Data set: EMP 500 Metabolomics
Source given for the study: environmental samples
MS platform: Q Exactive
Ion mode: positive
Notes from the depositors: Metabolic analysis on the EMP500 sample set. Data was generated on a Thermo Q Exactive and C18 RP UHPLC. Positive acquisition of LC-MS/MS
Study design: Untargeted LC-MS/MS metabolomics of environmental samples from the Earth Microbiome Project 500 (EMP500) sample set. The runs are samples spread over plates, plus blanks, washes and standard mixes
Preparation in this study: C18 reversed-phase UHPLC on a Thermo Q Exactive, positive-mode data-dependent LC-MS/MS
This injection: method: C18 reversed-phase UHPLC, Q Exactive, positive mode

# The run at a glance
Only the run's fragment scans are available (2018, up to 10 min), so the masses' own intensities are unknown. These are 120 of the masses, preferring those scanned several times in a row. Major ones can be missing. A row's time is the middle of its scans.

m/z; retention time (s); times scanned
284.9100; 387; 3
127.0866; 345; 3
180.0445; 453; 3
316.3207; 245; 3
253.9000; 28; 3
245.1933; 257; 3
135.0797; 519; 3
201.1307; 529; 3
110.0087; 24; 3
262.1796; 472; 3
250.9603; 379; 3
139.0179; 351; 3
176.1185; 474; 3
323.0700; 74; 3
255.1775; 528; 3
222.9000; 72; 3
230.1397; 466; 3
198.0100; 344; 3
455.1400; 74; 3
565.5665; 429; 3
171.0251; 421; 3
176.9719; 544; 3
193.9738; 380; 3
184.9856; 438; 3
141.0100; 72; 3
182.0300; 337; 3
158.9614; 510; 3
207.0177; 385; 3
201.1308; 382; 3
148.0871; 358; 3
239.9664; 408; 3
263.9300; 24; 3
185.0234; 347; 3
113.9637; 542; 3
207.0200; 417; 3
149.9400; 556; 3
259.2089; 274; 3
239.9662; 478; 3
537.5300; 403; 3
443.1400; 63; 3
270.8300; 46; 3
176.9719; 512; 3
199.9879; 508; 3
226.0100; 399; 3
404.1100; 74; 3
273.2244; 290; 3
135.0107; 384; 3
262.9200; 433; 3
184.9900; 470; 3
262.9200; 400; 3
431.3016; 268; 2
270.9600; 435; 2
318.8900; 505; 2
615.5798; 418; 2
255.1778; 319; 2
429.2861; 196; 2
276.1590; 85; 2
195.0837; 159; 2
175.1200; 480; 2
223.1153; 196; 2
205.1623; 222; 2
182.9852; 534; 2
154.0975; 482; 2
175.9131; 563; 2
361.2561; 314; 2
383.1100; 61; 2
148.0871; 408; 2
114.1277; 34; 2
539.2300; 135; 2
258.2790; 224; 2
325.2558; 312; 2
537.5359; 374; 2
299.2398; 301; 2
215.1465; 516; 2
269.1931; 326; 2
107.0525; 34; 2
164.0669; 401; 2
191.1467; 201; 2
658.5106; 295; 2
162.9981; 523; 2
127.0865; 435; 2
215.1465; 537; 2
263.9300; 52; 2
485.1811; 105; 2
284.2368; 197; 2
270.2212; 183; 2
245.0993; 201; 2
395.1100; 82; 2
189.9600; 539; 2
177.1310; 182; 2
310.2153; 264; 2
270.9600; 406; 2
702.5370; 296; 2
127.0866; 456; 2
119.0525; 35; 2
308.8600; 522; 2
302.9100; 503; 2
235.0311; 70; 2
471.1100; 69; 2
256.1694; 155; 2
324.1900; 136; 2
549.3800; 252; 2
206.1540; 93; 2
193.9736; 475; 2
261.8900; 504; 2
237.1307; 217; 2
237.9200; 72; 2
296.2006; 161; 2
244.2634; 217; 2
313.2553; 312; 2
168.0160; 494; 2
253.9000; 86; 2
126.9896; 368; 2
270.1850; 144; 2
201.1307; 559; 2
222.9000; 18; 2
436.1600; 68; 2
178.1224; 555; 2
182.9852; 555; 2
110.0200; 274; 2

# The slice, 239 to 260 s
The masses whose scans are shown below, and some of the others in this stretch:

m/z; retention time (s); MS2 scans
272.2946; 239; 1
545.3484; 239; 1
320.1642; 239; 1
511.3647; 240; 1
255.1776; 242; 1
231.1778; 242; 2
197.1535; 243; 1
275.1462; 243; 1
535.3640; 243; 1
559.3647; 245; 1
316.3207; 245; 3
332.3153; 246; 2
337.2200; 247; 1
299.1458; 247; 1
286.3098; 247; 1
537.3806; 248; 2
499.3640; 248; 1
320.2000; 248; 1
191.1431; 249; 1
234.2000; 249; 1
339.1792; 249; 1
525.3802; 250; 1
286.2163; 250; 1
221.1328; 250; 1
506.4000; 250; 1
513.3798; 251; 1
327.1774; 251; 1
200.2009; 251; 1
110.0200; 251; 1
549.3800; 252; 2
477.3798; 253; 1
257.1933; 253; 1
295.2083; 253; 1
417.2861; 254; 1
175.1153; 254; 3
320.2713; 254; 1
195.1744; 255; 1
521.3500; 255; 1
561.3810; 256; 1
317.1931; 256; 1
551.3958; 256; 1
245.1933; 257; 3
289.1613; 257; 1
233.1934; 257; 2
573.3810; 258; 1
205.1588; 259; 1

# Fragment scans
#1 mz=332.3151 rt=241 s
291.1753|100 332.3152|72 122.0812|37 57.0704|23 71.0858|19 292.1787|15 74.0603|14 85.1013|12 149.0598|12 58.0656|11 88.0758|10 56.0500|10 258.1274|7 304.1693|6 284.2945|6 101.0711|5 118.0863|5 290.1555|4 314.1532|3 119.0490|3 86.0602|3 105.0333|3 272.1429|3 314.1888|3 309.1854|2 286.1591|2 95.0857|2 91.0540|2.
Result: Ion formula probably C19H42NO3+. This scan alone may not settle the call.
Annotated peaks:
  332.3152: precursor
  284.2945: C18H38NO+ loss of CH4O2
  122.0812: C4H12NO3+
  118.0863: C5H12NO2+
  88.0758: C4H10NO+
  85.1013: C6H13+
  74.0603: C3H8NO+
  71.0858: C5H11+
  58.0656: C3H8N+
  57.0704: C4H9+
  56.0500: C3H6N+

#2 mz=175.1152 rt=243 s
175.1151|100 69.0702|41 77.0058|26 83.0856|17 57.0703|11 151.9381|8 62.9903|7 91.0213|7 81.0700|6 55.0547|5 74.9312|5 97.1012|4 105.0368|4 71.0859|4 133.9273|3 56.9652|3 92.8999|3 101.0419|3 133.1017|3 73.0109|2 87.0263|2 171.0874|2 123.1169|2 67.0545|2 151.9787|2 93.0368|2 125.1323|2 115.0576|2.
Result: Likely formula C9H18OS ([M+H]+, ion C9H19OS+).
Annotated peaks:
  175.1151: precursor
  125.1323: C9H17+ loss of H2OS
  123.1169: C9H15+
  115.0576: C6H11S+ loss of C3H8O
  105.0368: C4H9OS+ loss of C5H10
  101.0419: C5H9S+ loss of C4H10O
  97.1012: C7H13+ loss of C2H6OS
  93.0368: C3H9OS+ loss of C6H10
  91.0213: C3H7OS+ loss of C6H12
  87.0263: C4H7S+ loss of C5H12O
  83.0856: C6H11+ loss of C3H8OS
  81.0700: C6H9+
  77.0058: C2H5OS+ loss of C7H14
  73.0109: C3H5S+ loss of C6H14O
  71.0859: C5H11+ loss of C4H8OS
  69.0702: C5H9+ loss of C4H10OS
  67.0545: C5H7+
  62.9903: CH3OS+ loss of C8H16
  57.0703: C4H9+ loss of C5H10OS
  55.0547: C4H7+ loss of C5H12OS

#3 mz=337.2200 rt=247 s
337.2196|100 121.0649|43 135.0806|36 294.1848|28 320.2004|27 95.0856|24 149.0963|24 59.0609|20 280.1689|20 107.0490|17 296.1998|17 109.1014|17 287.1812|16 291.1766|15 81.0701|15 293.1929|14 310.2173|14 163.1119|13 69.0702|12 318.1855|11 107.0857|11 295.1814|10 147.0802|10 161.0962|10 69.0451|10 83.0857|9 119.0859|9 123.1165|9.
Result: Fragments with one fitting formula: 163.1119 C11H15O+, 149.0963 C10H13O+, 147.0802 C10H11O+, 135.0806 C9H11O+, 123.1165 C9H15+, 121.0649 C8H9O+, 119.0859 C9H11+, 109.1014 C8H13+, 107.0857 C8H11+, 107.0490 C7H7O+, 95.0856 C7H11+, 83.0857 C6H11+, 81.0701 C6H9+, 69.0702 C5H9+, 69.0451 C3H5N2+, 59.0609 C2H7N2+.

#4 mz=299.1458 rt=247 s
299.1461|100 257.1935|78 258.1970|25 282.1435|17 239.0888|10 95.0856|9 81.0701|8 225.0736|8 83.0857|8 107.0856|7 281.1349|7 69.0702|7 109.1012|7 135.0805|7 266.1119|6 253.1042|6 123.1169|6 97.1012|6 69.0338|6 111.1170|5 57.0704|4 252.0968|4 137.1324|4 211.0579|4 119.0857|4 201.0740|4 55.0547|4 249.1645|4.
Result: Fragments with one fitting formula: 137.1324 C10H17+, 135.0805 C9H11O+, 123.1169 C9H15+, 111.1170 C8H15+, 109.1012 C8H13+, 107.0856 C8H11+, 97.1012 C7H13+, 95.0856 C7H11+, 83.0857 C6H11+, 81.0701 C6H9+, 69.0702 C5H9+, 69.0338 C4H5O+, 57.0704 C4H9+.

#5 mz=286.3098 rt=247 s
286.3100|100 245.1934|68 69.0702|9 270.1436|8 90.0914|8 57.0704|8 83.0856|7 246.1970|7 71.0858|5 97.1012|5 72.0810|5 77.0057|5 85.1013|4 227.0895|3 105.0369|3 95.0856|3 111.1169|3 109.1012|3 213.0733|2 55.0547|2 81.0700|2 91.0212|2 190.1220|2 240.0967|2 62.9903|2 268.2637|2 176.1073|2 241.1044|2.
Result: Ion formula probably C18H40NO+. This scan alone may not settle the call.

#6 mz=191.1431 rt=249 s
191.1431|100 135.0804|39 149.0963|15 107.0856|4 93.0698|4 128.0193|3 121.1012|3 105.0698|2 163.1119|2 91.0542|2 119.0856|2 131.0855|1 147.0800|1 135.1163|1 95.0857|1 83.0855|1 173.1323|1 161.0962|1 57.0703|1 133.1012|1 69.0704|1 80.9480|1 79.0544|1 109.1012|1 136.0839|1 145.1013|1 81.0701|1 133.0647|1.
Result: The ion is C13H19O+.
Annotated peaks:
  191.1431: precursor
  163.1119: C11H15O+ loss of C2H4
  149.0963: C10H13O+ loss of C3H6
  135.0804: C9H11O+ loss of C4H8
  121.1012: C9H13+ loss of C4H6O
  119.0856: C9H11+ loss of C4H8O
  107.0856: C8H11+ loss of C5H8O
  105.0698: C8H9+ loss of C5H10O
  93.0698: C7H9+ loss of C6H10O
  91.0542: C7H7+ loss of C6H12O

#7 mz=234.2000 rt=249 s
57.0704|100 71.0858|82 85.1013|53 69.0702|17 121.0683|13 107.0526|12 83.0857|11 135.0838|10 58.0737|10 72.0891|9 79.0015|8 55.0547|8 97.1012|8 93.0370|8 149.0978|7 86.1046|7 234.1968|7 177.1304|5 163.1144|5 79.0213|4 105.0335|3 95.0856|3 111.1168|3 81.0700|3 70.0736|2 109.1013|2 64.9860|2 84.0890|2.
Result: Fragments with one fitting formula: 85.1013 C6H13+, 71.0858 C5H11+, 57.0704 C4H9+. Candidate ion formulas, none certain: C11H28N3S+, score 0.47.

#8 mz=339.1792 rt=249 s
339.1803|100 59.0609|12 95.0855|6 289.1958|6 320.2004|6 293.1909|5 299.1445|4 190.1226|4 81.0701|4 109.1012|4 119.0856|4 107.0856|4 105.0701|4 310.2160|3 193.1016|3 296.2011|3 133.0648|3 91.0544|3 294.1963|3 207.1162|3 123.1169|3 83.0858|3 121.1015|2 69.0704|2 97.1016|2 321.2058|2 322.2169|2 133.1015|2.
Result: Ion formula probably C18H27O6+. This scan alone may not settle the call.

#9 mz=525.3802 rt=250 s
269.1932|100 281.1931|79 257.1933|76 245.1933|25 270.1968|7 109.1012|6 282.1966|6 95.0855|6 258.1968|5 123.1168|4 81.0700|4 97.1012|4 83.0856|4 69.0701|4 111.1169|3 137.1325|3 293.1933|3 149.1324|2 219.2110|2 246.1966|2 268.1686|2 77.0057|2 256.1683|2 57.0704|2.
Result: Ion formula probably C30H53O7+. This scan alone may not settle the call. Much of the strong signal is not assigned to this ion.

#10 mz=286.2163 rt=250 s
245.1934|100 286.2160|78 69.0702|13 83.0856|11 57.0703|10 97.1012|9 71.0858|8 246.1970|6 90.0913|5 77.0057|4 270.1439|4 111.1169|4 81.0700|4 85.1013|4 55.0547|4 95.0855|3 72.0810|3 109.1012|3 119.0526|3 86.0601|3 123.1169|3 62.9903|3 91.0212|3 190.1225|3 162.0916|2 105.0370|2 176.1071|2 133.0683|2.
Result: The ion is C19H28NO+.

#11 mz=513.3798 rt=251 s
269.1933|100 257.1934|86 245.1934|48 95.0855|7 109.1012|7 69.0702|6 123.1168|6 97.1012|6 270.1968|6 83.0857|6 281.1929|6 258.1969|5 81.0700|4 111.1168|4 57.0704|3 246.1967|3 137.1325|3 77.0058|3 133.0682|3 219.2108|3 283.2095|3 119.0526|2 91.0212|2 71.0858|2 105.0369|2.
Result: The ion at 257.1934 would be the monomer if this is a proton-bound dimer. Fragments with one fitting formula: 123.1168 C9H15+, 109.1012 C8H13+, 97.1012 C7H13+, 95.0855 C7H11+, 83.0857 C6H11+, 69.0702 C5H9+.

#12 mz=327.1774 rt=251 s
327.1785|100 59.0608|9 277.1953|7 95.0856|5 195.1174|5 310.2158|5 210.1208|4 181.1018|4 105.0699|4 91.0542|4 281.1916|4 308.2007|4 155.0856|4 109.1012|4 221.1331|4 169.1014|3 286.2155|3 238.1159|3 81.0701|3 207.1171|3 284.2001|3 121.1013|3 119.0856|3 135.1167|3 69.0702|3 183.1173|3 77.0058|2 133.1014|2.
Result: Fragments with one fitting formula: 169.1014 C13H13+, 155.0856 C12H11+, 135.1167 C10H15+, 133.1014 C10H13+, 121.1013 C9H13+, 119.0856 C9H11+, 109.1012 C8H13+, 105.0699 C8H9+, 95.0856 C7H11+, 91.0542 C7H7+, 81.0701 C6H9+, 69.0702 C5H9+, 59.0608 C2H7N2+. Often a marker: 91.0542 (benzyl or tropylium); isomers are possible.

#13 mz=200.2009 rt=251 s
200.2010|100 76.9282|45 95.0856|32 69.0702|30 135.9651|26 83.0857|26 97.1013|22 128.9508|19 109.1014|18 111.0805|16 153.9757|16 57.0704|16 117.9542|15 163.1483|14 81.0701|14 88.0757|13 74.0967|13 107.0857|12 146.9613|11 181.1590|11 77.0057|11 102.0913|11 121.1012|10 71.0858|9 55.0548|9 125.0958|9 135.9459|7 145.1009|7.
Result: Ion formula probably C12H26NO+.
Annotated peaks:
  200.2010: precursor
  109.1014: C8H13+
  107.0857: C8H11+
  102.0913: C5H12NO+ loss of C7H14
  97.1013: C7H13+ loss of C5H13NO
  95.0856: C7H11+
  88.0757: C4H10NO+ loss of C8H16
  83.0857: C6H11+ loss of C6H15NO
  81.0701: C6H9+
  74.0967: C4H12N+ loss of C8H14O
  71.0858: C5H11+ loss of C7H15NO
  69.0702: C5H9+ loss of C7H17NO
  57.0704: C4H9+ loss of C8H17NO
  55.0548: C4H7+ loss of C8H19NO
Possible structures for C12H25NO [M+H]+ (probability):
  Dodecanamide, CCCCCCCCCCCC(N)=O (0.23)
  other (0.77)

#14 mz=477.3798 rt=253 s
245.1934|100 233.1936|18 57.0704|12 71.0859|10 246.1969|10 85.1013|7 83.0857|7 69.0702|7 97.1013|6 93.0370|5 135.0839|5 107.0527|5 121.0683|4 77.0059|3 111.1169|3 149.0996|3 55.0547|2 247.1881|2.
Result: Fragments with one fitting formula: 97.1013 C7H13+, 85.1013 C6H13+, 83.0857 C6H11+, 71.0859 C5H11+, 69.0702 C5H9+, 57.0704 C4H9+.

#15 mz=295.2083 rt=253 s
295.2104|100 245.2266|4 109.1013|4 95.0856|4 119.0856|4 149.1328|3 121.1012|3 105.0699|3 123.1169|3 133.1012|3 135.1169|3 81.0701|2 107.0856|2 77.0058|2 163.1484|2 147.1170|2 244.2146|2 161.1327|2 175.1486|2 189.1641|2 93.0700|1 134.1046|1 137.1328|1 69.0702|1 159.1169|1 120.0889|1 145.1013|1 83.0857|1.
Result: Fragments with one fitting formula: 163.1484 C12H19+, 161.1327 C12H17+, 149.1328 C11H17+, 147.1170 C11H15+, 137.1328 C10H17+, 135.1169 C10H15+, 133.1012 C10H13+, 123.1169 C9H15+, 121.1012 C9H13+, 119.0856 C9H11+, 109.1013 C8H13+, 107.0856 C8H11+, 105.0699 C8H9+, 95.0856 C7H11+, 93.0700 C7H9+, 83.0857 C6H11+, 81.0701 C6H9+, 69.0702 C5H9+. Candidate ion formulas, none certain: C18H31OS+, score 0.15.

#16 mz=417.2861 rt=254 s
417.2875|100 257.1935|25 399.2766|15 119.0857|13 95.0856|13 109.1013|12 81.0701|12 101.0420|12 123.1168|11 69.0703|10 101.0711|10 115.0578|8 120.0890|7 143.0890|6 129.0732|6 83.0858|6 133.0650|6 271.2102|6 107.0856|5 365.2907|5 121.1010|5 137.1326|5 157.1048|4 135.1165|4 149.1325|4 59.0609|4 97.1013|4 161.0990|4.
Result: Mass differences fit H2O to 399.2766. Fragments with one fitting formula: 149.1325 C11H17+, 137.1326 C10H17+, 135.1165 C10H15+, 123.1168 C9H15+, 121.1010 C9H13+, 119.0857 C9H11+, 109.1013 C8H13+, 107.0856 C8H11+, 101.0711 C4H9N2O+, 97.1013 C7H13+, 95.0856 C7H11+, 83.0858 C6H11+, 81.0701 C6H9+, 69.0703 C5H9+, 59.0609 C2H7N2+.

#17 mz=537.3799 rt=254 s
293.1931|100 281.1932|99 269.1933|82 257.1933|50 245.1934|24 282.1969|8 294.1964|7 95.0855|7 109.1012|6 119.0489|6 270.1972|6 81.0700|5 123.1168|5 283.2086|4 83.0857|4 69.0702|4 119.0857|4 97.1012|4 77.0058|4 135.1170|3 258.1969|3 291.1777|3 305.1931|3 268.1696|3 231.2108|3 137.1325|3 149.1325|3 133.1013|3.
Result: The ion at 269.1933 would be the monomer if this is a proton-bound dimer. Fragments with one fitting formula: 109.1012 C8H13+, 95.0855 C7H11+. Candidate ion formulas, none certain: C32H57O2S2+, score 0.45.

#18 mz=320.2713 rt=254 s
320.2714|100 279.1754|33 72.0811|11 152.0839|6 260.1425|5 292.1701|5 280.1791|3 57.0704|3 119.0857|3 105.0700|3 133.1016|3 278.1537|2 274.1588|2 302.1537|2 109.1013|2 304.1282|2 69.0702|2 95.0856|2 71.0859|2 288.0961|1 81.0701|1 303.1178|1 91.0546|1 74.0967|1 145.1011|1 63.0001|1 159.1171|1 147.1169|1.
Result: Fragments with one fitting formula: 133.1016 C10H13+, 119.0857 C9H11+, 109.1013 C8H13+, 105.0700 C8H9+, 95.0856 C7H11+, 72.0811 C4H10N+, 69.0702 C5H9+, 57.0704 C4H9+.

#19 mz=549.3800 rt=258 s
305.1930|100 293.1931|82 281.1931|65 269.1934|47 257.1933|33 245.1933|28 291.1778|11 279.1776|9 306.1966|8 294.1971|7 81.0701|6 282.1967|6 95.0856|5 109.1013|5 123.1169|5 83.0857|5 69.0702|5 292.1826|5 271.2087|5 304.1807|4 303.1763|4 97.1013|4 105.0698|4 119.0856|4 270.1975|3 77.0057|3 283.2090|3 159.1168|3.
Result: Fragments with one fitting formula: 123.1169 C9H15+, 109.1013 C8H13+, 95.0856 C7H11+, 81.0701 C6H9+.

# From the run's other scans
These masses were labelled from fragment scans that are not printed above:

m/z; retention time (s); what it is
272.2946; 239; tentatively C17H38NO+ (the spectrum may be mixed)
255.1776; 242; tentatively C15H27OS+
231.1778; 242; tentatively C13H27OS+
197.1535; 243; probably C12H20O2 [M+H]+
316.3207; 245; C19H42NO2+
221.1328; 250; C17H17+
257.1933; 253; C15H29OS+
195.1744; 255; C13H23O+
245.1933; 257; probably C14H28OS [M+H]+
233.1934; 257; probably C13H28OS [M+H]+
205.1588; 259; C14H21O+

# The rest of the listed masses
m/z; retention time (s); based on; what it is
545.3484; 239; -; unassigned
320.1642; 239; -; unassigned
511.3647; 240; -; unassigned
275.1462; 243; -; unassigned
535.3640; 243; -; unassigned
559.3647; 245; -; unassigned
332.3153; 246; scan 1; tentatively C19H42NO3+
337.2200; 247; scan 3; unassigned
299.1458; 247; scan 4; unassigned
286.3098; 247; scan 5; tentatively C18H40NO+
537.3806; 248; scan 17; unassigned
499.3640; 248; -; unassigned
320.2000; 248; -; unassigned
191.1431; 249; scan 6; C13H19O+
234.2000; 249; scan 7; unassigned
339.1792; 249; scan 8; tentatively C18H27O6+
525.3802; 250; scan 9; tentatively C30H53O7+ (the spectrum may be mixed)
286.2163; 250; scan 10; probably C19H28NO+
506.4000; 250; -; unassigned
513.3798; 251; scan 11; unassigned
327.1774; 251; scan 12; unassigned
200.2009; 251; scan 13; tentatively C12H26NO+
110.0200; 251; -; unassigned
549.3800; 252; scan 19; unassigned
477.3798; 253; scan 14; unassigned
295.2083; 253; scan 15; unassigned
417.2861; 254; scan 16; unassigned
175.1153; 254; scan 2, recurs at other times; probably C9H18OS [M+H]+ (perhaps background, or a peak's tail)
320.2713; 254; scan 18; unassigned
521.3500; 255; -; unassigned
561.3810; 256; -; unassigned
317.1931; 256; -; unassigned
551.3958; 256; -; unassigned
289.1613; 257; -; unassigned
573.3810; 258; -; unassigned